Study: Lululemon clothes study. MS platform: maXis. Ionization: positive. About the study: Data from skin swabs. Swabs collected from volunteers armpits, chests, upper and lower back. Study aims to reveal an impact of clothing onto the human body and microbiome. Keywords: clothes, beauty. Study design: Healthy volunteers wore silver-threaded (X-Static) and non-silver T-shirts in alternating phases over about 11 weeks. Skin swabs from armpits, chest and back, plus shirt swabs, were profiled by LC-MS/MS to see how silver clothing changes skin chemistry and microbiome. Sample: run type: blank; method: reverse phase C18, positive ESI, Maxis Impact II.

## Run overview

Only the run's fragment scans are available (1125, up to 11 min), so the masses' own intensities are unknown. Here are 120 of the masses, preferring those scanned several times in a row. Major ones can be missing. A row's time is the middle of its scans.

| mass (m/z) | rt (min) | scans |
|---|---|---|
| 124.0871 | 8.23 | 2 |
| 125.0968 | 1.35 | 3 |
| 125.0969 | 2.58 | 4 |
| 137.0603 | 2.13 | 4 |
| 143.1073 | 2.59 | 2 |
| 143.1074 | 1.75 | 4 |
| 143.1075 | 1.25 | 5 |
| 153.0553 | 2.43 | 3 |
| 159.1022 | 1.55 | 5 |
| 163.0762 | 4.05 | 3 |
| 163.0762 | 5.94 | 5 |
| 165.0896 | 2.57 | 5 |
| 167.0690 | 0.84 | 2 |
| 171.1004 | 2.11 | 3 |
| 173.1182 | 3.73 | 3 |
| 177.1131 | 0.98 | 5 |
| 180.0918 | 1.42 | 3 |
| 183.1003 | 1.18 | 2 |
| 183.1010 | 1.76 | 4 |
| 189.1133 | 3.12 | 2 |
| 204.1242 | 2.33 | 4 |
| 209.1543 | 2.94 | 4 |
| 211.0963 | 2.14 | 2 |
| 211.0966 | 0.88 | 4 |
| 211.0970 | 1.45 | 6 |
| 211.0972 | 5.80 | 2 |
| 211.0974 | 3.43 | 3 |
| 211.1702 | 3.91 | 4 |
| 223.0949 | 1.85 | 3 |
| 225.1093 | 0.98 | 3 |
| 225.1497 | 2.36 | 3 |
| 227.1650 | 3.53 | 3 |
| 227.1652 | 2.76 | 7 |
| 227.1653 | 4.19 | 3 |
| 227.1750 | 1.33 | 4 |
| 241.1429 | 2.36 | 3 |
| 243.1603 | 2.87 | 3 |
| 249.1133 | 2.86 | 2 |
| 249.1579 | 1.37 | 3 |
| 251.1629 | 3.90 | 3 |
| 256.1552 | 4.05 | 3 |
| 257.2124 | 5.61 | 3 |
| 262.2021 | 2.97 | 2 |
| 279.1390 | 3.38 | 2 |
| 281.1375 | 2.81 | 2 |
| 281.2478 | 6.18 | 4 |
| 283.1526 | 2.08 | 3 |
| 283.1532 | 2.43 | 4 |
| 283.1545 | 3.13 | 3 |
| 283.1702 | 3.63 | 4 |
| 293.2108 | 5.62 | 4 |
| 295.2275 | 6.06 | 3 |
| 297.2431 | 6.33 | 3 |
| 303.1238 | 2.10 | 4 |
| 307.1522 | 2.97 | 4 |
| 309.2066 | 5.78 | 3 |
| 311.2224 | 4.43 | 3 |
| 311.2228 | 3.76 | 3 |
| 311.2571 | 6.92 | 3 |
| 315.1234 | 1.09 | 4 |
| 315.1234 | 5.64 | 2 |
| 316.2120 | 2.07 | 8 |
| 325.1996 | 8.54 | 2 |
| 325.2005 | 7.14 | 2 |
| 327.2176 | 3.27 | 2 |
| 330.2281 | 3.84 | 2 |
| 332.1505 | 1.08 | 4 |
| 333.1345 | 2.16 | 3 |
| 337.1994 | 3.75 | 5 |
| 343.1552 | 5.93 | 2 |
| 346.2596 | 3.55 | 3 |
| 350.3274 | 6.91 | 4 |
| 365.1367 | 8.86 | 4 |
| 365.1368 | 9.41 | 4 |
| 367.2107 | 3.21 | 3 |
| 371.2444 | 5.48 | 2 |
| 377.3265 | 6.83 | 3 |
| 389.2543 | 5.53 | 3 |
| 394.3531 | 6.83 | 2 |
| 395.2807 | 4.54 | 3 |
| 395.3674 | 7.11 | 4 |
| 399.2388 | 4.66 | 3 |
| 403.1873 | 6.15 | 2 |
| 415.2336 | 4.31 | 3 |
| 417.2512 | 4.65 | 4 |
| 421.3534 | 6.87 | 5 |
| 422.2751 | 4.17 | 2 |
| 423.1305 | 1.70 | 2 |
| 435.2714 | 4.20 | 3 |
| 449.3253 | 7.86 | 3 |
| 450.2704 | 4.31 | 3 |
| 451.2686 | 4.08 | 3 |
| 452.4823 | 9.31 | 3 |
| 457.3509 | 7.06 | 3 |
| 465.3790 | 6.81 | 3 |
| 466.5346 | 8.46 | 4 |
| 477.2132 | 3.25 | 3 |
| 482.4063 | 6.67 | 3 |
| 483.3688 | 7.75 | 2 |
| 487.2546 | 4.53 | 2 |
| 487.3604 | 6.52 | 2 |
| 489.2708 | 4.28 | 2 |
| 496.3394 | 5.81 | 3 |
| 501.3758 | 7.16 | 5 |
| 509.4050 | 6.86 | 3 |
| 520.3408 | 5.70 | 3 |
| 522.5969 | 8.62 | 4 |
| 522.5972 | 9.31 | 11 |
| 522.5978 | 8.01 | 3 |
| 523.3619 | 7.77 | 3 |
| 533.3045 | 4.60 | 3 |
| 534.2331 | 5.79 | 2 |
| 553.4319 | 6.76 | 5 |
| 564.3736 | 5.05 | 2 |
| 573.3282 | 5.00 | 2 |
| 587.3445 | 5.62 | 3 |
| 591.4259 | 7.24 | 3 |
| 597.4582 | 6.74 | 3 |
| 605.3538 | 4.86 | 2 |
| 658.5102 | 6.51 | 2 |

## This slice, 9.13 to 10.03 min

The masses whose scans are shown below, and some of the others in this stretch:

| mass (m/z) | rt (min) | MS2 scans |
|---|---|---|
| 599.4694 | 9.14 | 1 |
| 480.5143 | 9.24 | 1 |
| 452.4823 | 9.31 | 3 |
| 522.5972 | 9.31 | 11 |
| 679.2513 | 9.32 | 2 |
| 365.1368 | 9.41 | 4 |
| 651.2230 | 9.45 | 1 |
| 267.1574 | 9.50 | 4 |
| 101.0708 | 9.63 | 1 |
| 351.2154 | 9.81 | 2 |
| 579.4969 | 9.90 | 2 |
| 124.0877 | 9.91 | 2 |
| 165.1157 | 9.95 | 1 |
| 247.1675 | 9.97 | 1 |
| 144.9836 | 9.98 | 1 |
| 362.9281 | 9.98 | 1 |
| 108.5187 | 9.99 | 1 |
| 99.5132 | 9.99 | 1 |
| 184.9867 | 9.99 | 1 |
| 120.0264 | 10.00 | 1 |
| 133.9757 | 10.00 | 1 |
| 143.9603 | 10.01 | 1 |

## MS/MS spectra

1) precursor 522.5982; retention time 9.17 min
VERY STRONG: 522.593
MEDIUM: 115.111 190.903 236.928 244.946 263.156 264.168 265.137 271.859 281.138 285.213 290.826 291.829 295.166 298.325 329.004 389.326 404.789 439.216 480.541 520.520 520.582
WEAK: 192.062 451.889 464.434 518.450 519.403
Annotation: Tentative composition C36H76N+. A better scan would help confirm this.

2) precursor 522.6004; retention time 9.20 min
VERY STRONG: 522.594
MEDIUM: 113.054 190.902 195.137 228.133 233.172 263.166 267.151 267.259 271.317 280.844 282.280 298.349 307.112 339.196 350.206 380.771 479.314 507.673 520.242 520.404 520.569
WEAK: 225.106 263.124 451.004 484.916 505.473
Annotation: Tentative composition C36H76N+. A better scan would help confirm this.

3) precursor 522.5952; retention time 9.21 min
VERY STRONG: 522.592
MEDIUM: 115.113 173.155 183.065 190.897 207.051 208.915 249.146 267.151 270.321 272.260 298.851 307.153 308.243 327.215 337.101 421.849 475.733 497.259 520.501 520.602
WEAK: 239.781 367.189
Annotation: Tentative composition C36H76N+. A better scan would help confirm this.

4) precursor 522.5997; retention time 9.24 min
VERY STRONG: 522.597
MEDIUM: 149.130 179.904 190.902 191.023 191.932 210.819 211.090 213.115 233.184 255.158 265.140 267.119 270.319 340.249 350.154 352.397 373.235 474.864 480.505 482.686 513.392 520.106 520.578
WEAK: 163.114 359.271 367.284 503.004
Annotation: Tentative composition C36H76N+. A better scan would help confirm this.

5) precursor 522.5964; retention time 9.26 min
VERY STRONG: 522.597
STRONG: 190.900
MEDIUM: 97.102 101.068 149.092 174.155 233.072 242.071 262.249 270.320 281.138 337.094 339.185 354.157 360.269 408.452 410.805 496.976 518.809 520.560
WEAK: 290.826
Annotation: Tentative composition C36H76N+. A better scan would help confirm this.

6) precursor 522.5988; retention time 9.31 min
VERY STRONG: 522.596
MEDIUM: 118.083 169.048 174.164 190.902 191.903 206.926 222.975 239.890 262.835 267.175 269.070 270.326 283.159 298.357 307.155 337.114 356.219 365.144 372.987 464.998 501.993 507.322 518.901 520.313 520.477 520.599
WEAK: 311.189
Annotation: Tentative composition C36H76N+. A better scan would help confirm this. Much of the strong signal is not assigned to this ion.

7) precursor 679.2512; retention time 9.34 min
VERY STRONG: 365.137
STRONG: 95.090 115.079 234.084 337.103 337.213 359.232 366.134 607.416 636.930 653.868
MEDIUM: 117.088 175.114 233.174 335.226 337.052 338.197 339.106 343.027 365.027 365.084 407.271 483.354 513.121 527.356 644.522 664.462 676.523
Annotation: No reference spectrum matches. No confident formula.

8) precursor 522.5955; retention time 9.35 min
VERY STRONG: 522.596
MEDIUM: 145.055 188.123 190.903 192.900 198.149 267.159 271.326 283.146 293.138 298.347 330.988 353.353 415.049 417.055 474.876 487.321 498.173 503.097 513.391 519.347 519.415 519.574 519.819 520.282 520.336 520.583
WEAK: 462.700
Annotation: Tentative composition C36H76N+. A better scan would help confirm this.

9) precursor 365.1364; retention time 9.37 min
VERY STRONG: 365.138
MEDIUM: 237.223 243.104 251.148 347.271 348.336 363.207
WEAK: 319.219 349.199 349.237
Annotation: Tentative composition C20H22NaO5+. This ion alone may not settle the call.

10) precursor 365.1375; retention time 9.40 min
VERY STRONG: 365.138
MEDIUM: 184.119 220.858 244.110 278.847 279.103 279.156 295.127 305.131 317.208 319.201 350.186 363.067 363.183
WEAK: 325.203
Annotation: Tentative composition C20H22NaO5+. This ion alone may not settle the call.

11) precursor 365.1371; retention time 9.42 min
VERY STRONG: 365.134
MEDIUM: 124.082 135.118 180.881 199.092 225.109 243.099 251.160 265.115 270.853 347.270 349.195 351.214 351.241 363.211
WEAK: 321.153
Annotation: Tentative composition C20H22NaO5+. This ion alone may not settle the call.

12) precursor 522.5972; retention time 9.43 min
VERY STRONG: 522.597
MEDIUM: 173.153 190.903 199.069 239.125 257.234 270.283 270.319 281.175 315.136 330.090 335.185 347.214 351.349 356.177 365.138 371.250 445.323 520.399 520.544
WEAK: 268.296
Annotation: Tentative composition C36H76N+. A better scan would help confirm this.

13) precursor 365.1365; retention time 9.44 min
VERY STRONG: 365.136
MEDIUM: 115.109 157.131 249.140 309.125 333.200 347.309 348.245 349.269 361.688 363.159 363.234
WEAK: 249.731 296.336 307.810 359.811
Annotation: Tentative composition C20H22NaO5+. This ion alone may not settle the call.

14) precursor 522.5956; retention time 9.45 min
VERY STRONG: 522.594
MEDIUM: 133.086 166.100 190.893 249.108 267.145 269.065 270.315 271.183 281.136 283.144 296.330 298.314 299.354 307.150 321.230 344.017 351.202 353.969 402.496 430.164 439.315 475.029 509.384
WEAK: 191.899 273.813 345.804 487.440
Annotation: Tentative composition C36H76N+.

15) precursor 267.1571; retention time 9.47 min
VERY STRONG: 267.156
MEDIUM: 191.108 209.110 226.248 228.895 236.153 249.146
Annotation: Tentative composition C15H23O4+. A better scan would help confirm this.

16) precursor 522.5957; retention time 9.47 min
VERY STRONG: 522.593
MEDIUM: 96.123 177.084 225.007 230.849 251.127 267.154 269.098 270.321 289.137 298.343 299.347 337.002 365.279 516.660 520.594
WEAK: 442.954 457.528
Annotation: Tentative composition C36H76N+. A better scan would help confirm this.

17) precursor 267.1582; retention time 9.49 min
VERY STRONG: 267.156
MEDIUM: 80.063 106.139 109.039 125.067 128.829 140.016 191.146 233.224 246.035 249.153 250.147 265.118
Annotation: Tentative composition C15H23O4+. A better scan would help confirm this.

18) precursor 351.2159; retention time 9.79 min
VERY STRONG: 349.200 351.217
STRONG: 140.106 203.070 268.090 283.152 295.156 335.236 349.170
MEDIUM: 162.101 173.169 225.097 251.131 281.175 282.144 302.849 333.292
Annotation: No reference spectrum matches. No confident formula. Precursor loses C4H8 to 295.156, C5H8 to 283.152.

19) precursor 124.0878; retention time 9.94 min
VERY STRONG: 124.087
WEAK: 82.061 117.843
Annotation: Tentative composition C6H10N3+. Possibly formed in the source.

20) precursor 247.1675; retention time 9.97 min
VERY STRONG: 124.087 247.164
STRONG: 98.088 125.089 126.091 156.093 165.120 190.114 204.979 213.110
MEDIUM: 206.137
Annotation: Tentative composition C12H19N6+. A better scan would help confirm this.

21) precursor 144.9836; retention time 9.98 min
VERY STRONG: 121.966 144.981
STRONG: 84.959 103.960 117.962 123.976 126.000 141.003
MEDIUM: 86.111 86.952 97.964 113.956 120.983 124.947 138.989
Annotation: Tentative composition C5H2N2NaS+. A better scan would help confirm this. Much of the strong signal is not assigned to this ion.

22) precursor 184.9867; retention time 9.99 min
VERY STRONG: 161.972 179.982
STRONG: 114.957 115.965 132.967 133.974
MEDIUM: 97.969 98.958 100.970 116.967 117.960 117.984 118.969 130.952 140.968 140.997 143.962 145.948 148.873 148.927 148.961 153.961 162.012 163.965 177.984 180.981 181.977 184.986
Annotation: Likely inorganic or metal-containing ion. A better scan would help confirm this.

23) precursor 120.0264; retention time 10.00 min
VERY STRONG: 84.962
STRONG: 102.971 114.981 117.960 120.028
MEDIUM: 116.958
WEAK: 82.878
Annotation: Likely inorganic or metal-containing ion. A better scan would help confirm this.

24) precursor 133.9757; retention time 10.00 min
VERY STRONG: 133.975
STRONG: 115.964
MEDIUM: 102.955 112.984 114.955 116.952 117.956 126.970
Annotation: Likely inorganic or metal-containing ion.

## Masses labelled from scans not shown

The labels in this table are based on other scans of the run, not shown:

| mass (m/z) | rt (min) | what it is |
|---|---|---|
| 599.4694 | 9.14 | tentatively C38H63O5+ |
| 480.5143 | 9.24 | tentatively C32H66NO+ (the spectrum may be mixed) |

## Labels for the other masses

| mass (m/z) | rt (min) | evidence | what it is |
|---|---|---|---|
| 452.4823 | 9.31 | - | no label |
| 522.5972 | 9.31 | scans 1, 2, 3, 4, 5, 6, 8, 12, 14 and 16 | tentatively C36H76N+ |
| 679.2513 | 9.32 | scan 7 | no label |
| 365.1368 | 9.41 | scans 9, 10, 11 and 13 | tentatively C20H22NaO5+ |
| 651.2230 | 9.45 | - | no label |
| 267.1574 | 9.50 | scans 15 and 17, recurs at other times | tentatively C15H23O4+ (perhaps background, or a peak's tail) |
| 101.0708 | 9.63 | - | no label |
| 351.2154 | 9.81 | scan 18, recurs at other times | no label (perhaps background, or a peak's tail) |
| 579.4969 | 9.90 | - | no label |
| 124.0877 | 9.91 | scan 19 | tentatively C6H10N3+ |
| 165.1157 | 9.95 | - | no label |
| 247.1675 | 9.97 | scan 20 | tentatively C12H19N6+ |
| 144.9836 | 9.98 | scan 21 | tentatively C5H2N2NaS+ (the spectrum may be mixed) |
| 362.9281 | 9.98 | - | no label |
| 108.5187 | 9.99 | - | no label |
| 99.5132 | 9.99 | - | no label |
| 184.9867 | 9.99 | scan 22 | probably an inorganic or metal-containing ion |
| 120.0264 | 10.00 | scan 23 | probably an inorganic or metal-containing ion |
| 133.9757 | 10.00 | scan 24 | probably an inorganic or metal-containing ion |
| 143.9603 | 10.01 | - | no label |